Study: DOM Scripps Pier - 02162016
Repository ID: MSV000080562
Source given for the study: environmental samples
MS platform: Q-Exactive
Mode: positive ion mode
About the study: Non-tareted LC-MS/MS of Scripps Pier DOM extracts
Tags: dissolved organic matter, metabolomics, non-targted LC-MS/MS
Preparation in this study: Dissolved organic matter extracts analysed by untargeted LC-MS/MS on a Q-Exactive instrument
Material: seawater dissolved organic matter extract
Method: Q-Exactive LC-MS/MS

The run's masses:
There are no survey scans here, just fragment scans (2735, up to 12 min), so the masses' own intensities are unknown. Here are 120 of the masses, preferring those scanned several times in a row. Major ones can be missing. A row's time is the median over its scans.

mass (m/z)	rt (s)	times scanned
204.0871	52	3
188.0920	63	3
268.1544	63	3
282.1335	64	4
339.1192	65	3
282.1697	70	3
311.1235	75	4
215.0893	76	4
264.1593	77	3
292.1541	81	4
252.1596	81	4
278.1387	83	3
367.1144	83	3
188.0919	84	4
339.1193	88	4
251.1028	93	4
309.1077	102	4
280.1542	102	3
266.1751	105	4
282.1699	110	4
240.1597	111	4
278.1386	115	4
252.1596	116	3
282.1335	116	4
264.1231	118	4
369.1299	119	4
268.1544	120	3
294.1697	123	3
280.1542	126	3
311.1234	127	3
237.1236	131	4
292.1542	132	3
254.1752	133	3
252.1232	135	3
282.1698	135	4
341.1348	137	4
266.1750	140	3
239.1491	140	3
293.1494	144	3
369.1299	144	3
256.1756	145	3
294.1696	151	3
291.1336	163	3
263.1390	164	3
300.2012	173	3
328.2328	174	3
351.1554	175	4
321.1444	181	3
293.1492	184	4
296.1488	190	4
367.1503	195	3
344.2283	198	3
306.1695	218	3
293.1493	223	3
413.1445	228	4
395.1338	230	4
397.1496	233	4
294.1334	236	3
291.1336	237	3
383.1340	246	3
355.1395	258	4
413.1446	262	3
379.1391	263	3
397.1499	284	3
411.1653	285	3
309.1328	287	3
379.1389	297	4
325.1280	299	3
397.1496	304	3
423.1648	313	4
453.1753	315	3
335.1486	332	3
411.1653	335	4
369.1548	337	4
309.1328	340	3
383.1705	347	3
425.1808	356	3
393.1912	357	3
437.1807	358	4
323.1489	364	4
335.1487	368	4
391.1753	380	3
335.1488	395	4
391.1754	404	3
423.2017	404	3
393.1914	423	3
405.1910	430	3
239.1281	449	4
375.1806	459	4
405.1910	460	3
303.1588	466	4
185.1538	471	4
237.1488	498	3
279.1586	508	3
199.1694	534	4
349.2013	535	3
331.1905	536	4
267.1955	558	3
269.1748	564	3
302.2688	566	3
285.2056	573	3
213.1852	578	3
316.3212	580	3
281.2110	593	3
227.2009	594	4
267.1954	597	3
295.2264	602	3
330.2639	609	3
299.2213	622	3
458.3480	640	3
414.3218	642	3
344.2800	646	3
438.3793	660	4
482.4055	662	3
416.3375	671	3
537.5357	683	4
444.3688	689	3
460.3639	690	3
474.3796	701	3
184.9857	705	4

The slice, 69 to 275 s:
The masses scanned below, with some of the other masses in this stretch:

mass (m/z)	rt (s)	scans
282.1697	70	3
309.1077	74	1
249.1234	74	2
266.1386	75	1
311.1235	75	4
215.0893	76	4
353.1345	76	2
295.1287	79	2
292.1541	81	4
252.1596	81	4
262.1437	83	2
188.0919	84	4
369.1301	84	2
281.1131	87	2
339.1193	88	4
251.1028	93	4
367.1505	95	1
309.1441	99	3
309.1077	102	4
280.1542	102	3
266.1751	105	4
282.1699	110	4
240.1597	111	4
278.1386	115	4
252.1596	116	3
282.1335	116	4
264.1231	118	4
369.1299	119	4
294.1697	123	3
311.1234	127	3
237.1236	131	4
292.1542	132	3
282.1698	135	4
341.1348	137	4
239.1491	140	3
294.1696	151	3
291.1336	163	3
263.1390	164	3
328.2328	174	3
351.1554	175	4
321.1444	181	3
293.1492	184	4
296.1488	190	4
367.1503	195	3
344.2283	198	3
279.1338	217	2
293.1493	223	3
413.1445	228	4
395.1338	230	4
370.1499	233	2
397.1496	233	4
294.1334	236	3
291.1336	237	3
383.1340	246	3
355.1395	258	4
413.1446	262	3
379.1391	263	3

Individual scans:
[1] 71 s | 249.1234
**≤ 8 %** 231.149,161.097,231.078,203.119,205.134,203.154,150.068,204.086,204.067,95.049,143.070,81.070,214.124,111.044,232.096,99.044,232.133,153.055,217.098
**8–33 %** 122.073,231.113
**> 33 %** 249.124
Tentative composition C13H17N2O3+. (p = 0.85).
Fragment ions:
- 81.070 C6H9+
- 95.049 C6H7O+
- 99.044 C5H7O2+
- 111.044 C6H7O2+
- 122.073 C8H10O+•
- 143.070 C7H11O3+
- 153.055 C8H9O3+ loss of C5H8N2
- 161.097 C11H13O+ loss of C2H4N2O2
- 203.119 C12H15N2O+ loss of CH2O2
- 205.134 C12H17N2O+ loss of CO2
- 217.098 C12H13N2O2+ loss of CH4O
- 231.113 C13H15N2O2+ loss of H2O
- 232.096 C13H14NO3+ loss of NH3
- 249.124 C13H17N2O3+ precursor

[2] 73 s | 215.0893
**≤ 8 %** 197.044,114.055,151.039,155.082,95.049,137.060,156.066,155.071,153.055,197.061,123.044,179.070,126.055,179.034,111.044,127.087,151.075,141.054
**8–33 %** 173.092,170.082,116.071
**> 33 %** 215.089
Ion C8H16NaO5+, likely [M+Na]+ of C8H16O5; structure open.

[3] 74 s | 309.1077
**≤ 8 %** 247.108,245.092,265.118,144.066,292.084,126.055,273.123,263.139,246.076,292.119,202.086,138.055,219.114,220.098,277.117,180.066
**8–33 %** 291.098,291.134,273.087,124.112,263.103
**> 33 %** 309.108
Ion C14H17N2O6+, likely [M+H]+ of C14H16N2O6; structure open. (p = 0.85).
Fragment ions:
- 124.112 C8H14N+
- 126.055 C6H8NO2+
- 138.055 C7H8NO2+
- 144.066 C6H10NO3+
- 180.066 C9H10NO3+
- 202.086 C12H12NO2+
- 219.114 C12H15N2O2+ loss of C2H2O4
- 220.098 C12H14NO3+ loss of C2H3NO3
- 245.092 C13H13N2O3+ loss of CH2O2 + H2O
- 246.076 C13H12NO4+ loss of CH5NO2
- 247.108 C13H15N2O3+ loss of CH2O3
- 263.103 C13H15N2O4+ loss of CH2O2
- 265.118 C13H17N2O4+ loss of CO2
- 273.087 C14H13N2O4+ loss of 2 H2O
- 291.098 C14H15N2O5+ loss of H2O
- 309.108 C14H17N2O6+ precursor

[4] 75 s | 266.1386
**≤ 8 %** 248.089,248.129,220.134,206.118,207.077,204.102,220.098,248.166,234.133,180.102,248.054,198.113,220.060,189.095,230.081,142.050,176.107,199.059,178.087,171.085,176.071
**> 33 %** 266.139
Ion formula C14H20NO4+; adduct and structure open. (p = 0.99).
Fragment ions:
- 142.050 C6H8NO3+
- 176.071 C10H10NO2+ loss of C4H10O2
- 176.107 C11H14NO+ loss of C3H6O3
- 178.087 C10H12NO2+ loss of C4H8O2
- 180.102 C10H14NO2+ loss of C4H6O2
- 198.113 C10H16NO3+ loss of C4H4O
- 204.102 C12H14NO2+ loss of C2H6O2
- 206.118 C12H16NO2+ loss of C2H4O2
- 220.098 C12H14NO3+ loss of C2H6O
- 220.134 C13H18NO2+ loss of CH2O2
- 248.129 C14H18NO3+ loss of H2O
- 266.139 C14H20NO4+ precursor

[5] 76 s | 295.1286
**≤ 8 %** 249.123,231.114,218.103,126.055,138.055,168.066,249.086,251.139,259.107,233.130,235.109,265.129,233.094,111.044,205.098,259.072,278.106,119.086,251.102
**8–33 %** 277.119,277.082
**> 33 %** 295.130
Ion formula C14H19N2O5+; adduct and structure open. This scan alone may not settle the call. (p = 0.94).
Fragment ions:
- 111.044 C6H7O2+
- 119.086 C9H11+
- 126.055 C6H8NO2+
- 138.055 C7H8NO2+
- 168.066 C8H10NO3+
- 205.098 C11H13N2O2+ loss of C3H6O3
- 218.103 C9H16NO5+ loss of C5H3N
- 231.114 C13H15N2O2+ loss of CH2O2 + H2O
- 233.130 C13H17N2O2+ loss of CH2O3
- 235.109 C12H15N2O3+ loss of C2H4O2
- 249.123 C13H17N2O3+ loss of CH2O2
- 251.102 C12H15N2O4+ loss of C2H4O
- 251.139 C13H19N2O3+ loss of CO2
- 277.119 C14H17N2O4+ loss of H2O
- 295.130 C14H19N2O5+ precursor

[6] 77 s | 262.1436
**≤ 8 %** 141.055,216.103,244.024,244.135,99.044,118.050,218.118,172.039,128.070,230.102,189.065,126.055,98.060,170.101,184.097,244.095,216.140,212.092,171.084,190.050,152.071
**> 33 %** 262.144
Ion C15H20NO3+, likely [M+H]+ of C15H19NO3; structure open. (p = 0.74).
Fragment ions:
- 98.060 C5H8NO+
- 99.044 C5H7O2+
- 118.050 C4H8NO3+
- 126.055 C6H8NO2+
- 128.070 C6H10NO2+
- 141.055 C7H9O3+
- 152.071 C8H10NO2+
- 184.097 C9H14NO3+ loss of C6H6
- 190.050 C10H8NO3+ loss of C5H12
- 216.103 C13H14NO2+ loss of C2H6O
- 218.118 C13H16NO2+ loss of C2H4O
- 262.144 C15H20NO3+ precursor

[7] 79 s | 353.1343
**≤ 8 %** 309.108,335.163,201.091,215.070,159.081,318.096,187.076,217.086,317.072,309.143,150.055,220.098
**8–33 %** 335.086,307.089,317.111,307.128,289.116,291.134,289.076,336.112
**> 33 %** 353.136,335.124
Tentative composition C16H21N2O7+. (p = 0.85).
Fragment ions:
- 150.055 C8H8NO2+
- 159.081 C11H11O+
- 187.076 C12H11O2+
- 201.091 C13H13O2+
- 215.070 C13H11O3+
- 217.086 C13H13O3+
- 220.098 C12H14NO3+
- 289.116 C12H19NO7+•
- 291.134 C15H19N2O4+ loss of CH2O3
- 307.128 C15H19N2O5+ loss of CH2O2
- 309.108 C14H17N2O6+ loss of C2H4O
- 318.096 C16H16NO6+ loss of H2O + NH3
- 335.124 C16H19N2O6+ loss of H2O
- 353.136 C16H21N2O7+ precursor

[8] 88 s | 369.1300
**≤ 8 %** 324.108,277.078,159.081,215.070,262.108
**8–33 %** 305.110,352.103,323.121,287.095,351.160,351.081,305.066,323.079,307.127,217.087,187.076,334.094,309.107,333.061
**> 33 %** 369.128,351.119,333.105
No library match. No formula scored well. Mass differences fit H2O to 351.119, H2O + NH3 to 334.094.

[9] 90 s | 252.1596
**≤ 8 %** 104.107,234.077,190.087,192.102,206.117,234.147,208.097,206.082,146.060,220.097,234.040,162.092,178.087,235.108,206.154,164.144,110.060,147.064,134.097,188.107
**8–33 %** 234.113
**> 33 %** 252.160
Tentative composition C14H22NO3+. This scan alone may not settle the call.

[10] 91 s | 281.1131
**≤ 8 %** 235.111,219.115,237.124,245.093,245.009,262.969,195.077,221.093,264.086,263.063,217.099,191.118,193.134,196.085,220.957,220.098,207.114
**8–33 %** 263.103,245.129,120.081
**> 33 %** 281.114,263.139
Ion formula C13H17N2O5+; adduct and structure open. This scan alone may not settle the call.

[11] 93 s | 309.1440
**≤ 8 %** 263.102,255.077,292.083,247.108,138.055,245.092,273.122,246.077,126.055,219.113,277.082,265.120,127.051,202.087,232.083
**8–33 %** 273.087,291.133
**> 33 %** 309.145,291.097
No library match. No formula scored well. Mass differences fit H2O to 291.133, C2H6O to 263.102. Fragments with one fitting formula: 138.055 C7H8NO2+, 126.055 C6H8NO2+.

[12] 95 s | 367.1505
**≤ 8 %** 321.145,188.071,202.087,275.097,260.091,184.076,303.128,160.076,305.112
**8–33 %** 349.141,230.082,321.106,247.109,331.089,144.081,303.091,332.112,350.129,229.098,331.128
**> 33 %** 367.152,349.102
Ion C17H23N2O7+, likely [M+H]+ of C17H22N2O7; structure open. (p = 0.94).
Fragment ions:
- 144.081 C10H10N+
- 160.076 C10H10NO+
- 184.076 C12H10NO+
- 188.071 C11H10NO2+
- 202.087 C12H12NO2+
- 229.098 C13H13N2O2+
- 230.082 C13H12NO3+
- 247.109 C13H15N2O3+
- 260.091 C14H14NO4+
- 321.145 C16H21N2O5+ loss of CH2O2
- 331.128 C17H19N2O5+ loss of 2 H2O
- 332.112 C17H18NO6+ loss of H2O + NH3
- 349.141 C17H21N2O6+ loss of H2O
- 367.152 C17H23N2O7+ precursor

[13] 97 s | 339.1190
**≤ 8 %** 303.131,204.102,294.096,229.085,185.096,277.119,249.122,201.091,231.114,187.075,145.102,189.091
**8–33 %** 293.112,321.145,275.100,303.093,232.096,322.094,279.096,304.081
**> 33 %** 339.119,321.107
Ion C15H19N2O7+, likely [M+H]+ of C15H18N2O7; structure open. (p = 0.87).
Fragment ions:
- 145.102 C11H13+
- 185.096 C13H13O+
- 187.075 C12H11O2+
- 189.091 C12H13O2+
- 201.091 C13H13O2+
- 204.102 C12H14NO2+
- 231.114 C13H15N2O2+
- 232.096 C13H14NO3+
- 275.100 C11H17NO7+•
- 277.119 C14H17N2O4+ loss of CH2O3
- 304.081 C15H14NO6+ loss of H2O + NH3
- 321.107 C15H17N2O6+ loss of H2O
- 322.094 C15H16NO7+ loss of NH3
- 339.119 C15H19N2O7+ precursor

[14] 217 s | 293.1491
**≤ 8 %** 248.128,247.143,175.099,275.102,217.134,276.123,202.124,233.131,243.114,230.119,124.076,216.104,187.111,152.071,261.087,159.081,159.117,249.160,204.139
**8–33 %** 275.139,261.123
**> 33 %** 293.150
Ion formula C15H21N2O4+; adduct and structure open. (p = 0.99).
Fragment ions:
- 124.076 C7H10NO+
- 152.071 C8H10NO2+
- 159.081 C11H11O+
- 159.117 C12H15+
- 175.099 C11H13NO+•
- 187.111 C13H15O+
- 202.124 C13H16NO+ loss of C2H5NO3
- 204.139 C13H18NO+ loss of C2H3NO3
- 217.134 C13H17N2O+ loss of C2H4O3
- 230.119 C14H16NO2+ loss of CH5NO2
- 243.114 C14H15N2O2+
- 247.143 C14H19N2O2+ loss of CH2O2
- 248.128 C14H18NO3+ loss of CH3NO
- 249.160 C14H21N2O2+ loss of CO2
- 261.123 C14H17N2O3+ loss of CH4O
- 275.139 C15H19N2O3+ loss of H2O
- 276.123 C15H18NO4+ loss of NH3
- 293.150 C15H21N2O4+ precursor

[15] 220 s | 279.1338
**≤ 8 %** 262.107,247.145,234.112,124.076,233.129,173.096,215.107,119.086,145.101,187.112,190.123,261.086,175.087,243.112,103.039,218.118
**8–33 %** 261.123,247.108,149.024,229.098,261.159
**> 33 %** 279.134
Ion formula C14H19N2O4+; adduct and structure open. (p = 0.91).
Fragment ions:
- 103.039 C4H7O3+
- 119.086 C9H11+
- 124.076 C7H10NO+
- 145.101 C11H13+
- 149.024 C8H5O3+
- 173.096 C12H13O+
- 175.087 C10H11N2O+
- 187.112 C13H15O+ loss of CH4N2O3
- 190.123 C12H16NO+ loss of C2H3NO3
- 218.118 C13H16NO2+ loss of CH3NO2
- 229.098 C13H13N2O2+
- 233.129 C13H17N2O2+ loss of CH2O2
- 234.112 C13H16NO3+ loss of CH3NO
- 247.108 C13H15N2O3+ loss of CH4O
- 261.123 C14H17N2O3+ loss of H2O
- 262.107 C14H16NO4+ loss of NH3
- 279.134 C14H19N2O4+ precursor

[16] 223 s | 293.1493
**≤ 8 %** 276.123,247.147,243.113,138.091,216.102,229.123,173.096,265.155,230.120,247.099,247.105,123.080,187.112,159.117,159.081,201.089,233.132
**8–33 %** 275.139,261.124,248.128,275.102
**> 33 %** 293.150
Ion formula C15H21N2O4+; adduct and structure open. (p = 0.99).
Fragment ions:
- 138.091 C8H12NO+
- 159.081 C11H11O+
- 159.117 C12H15+
- 173.096 C12H13O+
- 187.112 C13H15O+
- 216.102 C13H14NO2+ loss of C2H7NO2
- 243.113 C14H15N2O2+
- 248.128 C14H18NO3+ loss of CH3NO
- 261.124 C14H17N2O3+ loss of CH4O
- 265.155 C14H21N2O3+ loss of CO
- 275.139 C15H19N2O3+ loss of H2O
- 276.123 C15H18NO4+ loss of NH3
- 293.150 C15H21N2O4+ precursor

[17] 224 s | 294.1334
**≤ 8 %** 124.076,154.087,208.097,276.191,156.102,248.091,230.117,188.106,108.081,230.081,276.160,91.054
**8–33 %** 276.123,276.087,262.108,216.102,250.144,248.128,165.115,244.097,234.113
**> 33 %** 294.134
Ion formula C15H20NO5+; adduct and structure open. (p = 0.99).
Fragment ions:
- 91.054 C7H7+
- 108.081 C7H10N+
- 124.076 C7H10NO+
- 154.087 C8H12NO2+
- 156.102 C8H14NO2+
- 165.115 C10H15NO+•
- 208.097 C11H14NO3+ loss of C4H6O2
- 216.102 C13H14NO2+ loss of C2H6O3
- 230.081 C13H12NO3+
- 234.113 C13H16NO3+ loss of C2H4O2
- 244.097 C14H14NO3+
- 248.091 C13H14NO4+ loss of C2H6O
- 248.128 C14H18NO3+ loss of CH2O2
- 250.144 C14H20NO3+ loss of CO2
- 262.108 C14H16NO4+ loss of CH4O
- 276.123 C15H18NO4+ loss of H2O
- 294.134 C15H20NO5+ precursor

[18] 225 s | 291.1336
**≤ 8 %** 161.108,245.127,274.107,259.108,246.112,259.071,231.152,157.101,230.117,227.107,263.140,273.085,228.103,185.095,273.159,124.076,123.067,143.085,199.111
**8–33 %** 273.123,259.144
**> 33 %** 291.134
Ion formula C15H19N2O4+; adduct and structure open. (p = 0.99).
Fragment ions:
- 124.076 C7H10NO+
- 143.085 C11H11+
- 157.101 C12H13+
- 161.108 C10H13N2+
- 185.095 C13H13O+
- 228.103 C14H14NO2+ loss of CH5NO2
- 230.117 C14H16NO2+ loss of CH3NO2
- 246.112 C14H16NO3+ loss of CH3NO
- 259.108 C14H15N2O3+ loss of CH4O
- 263.140 C14H19N2O3+ loss of CO
- 273.123 C15H17N2O3+ loss of H2O
- 274.107 C15H16NO4+ loss of NH3
- 291.134 C15H19N2O4+ precursor

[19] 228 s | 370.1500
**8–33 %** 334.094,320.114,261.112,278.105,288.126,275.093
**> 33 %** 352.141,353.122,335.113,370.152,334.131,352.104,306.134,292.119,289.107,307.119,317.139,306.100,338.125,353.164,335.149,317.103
Ion formula C17H24NO8+; adduct and structure open. (p = 1.00).
Fragment ions:
- 261.112 C15H17O4+
- 289.107 C16H17O5+
- 292.119 C15H18NO5+ loss of C2H6O3
- 306.134 C16H20NO5+ loss of CH2O2 + H2O
- 307.119 C16H19O6+ loss of CH5NO2
- 317.103 C17H17O6+ loss of 2 H2O + NH3
- 320.114 C16H18NO6+
- 335.113 C17H19O7+ loss of H2O + NH3
- 338.125 C16H20NO7+ loss of CH4O
- 352.141 C17H22NO7+ loss of H2O
- 353.122 C17H21O8+ loss of NH3
- 370.152 C17H24NO8+ precursor

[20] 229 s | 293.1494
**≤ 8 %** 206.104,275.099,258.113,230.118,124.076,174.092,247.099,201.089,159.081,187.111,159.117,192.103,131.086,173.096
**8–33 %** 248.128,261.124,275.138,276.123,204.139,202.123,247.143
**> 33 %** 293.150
Ion C15H21N2O4+, likely [M+H]+ of C15H20N2O4; structure open. (p = 0.75).
Fragment ions:
- 124.076 C7H10NO+
- 131.086 C10H11+
- 159.081 C11H11O+
- 159.117 C12H15+
- 173.096 C12H13O+
- 174.092 C11H12NO+
- 187.111 C13H15O+
- 192.103 C11H14NO2+
- 202.123 C13H16NO+ loss of C2H5NO3
- 204.139 C13H18NO+ loss of C2H3NO3
- 230.118 C14H16NO2+ loss of CH5NO2
- 248.128 C14H18NO3+ loss of CH3NO
- 258.113 C15H16NO3+ loss of H2O + NH3
- 261.124 C14H17N2O3+ loss of CH4O
- 275.138 C15H19N2O3+ loss of H2O
- 276.123 C15H18NO4+ loss of NH3
- 293.150 C15H21N2O4+ precursor
Chance of each structure for C15H20N2O4 [M+H]+:
- Bripiodionen, CC(C)C1OC(=C2C(=O)C(CC(N)=O)N=C2O)C=CC1C (0.06)
- Epiderstatin, CC1CC(C)C(O)=NC1=CC(=O)CC1CC(=O)N=C(O)C1 (0.05)
- other (0.89)

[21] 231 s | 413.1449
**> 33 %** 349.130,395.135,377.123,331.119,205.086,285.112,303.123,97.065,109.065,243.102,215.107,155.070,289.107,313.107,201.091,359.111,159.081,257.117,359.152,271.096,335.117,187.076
Ion C19H25O10+, likely [M+H]+ of C19H24O10; structure open. (p = 0.95).
Fragment ions:
- 97.065 C6H9O+
- 109.065 C7H9O+
- 155.070 C8H11O3+
- 159.081 C11H11O+
- 187.076 C12H11O2+
- 201.091 C13H13O2+
- 205.086 C12H13O3+
- 215.107 C14H15O2+
- 243.102 C15H15O3+
- 257.117 C16H17O3+
- 271.096 C16H15O4+
- 285.112 C17H17O4+
- 289.107 C16H17O5+
- 303.123 C17H19O5+
- 313.107 C18H17O5+
- 331.119 C18H19O6+
- 349.130 C18H21O7+ loss of CH2O2 + H2O
- 377.123 C19H21O8+ loss of 2 H2O
- 395.135 C19H23O9+ loss of H2O

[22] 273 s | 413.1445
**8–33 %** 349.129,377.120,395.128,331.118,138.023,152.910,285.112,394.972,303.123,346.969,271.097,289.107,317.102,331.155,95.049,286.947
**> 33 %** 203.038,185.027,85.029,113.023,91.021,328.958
Ion formula C19H25O10+; adduct and structure open. This scan alone may not settle the call.

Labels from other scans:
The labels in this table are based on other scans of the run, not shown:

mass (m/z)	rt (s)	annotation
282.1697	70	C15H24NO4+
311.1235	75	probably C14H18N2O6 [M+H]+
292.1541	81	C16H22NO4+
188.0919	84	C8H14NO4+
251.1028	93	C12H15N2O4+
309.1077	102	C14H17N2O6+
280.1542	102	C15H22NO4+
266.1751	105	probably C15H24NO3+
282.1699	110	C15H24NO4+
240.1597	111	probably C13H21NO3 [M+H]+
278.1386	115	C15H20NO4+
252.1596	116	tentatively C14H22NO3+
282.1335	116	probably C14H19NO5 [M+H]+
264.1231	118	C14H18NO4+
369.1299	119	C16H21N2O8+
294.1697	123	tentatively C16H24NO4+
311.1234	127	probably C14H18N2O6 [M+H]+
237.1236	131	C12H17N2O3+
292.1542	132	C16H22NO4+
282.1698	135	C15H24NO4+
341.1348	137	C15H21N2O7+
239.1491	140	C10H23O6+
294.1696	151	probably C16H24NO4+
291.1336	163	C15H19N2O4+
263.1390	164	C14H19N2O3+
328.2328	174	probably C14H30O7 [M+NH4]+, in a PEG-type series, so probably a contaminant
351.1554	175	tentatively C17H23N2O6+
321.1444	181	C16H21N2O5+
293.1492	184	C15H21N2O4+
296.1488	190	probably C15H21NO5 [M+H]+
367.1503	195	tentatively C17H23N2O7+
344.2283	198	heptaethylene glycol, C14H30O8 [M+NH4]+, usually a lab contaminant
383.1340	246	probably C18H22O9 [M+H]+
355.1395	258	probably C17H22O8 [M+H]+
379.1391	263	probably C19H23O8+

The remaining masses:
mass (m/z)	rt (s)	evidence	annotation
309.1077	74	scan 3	probably C14H16N2O6 [M+H]+
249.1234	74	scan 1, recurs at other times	tentatively C13H17N2O3+ (perhaps background, or a peak's tail)
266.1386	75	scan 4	C14H20NO4+
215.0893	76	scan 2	probably C8H16O5 [M+Na]+
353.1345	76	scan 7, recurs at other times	tentatively C16H21N2O7+ (perhaps background, or a peak's tail)
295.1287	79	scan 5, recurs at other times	probably C14H19N2O5+ (perhaps background, or a peak's tail)
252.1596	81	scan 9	tentatively C14H22NO3+
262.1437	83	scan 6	probably C15H19NO3 [M+H]+
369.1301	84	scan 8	not assigned
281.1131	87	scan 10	probably C13H17N2O5+
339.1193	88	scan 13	probably C15H18N2O7 [M+H]+
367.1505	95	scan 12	probably C17H22N2O7 [M+H]+
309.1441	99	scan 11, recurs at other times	not assigned (perhaps background, or a peak's tail)
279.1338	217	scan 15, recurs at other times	C14H19N2O4+ (perhaps background, or a peak's tail)
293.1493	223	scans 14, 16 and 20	probably C15H20N2O4 [M+H]+
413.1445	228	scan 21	probably C19H24O10 [M+H]+
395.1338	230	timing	probably [M+H-H2O]+ of the molecule that gives 413.1445 (C19H24O10)
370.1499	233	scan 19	C17H24NO8+
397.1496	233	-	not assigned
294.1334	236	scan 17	C15H20NO5+
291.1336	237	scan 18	C15H19N2O4+
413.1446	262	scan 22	probably C19H25O10+

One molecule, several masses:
- At 228 s, 2 masses probably come from one molecule, C19H24O10: 413.1445 [M+H]+ and 395.1338 [M+H-H2O]+.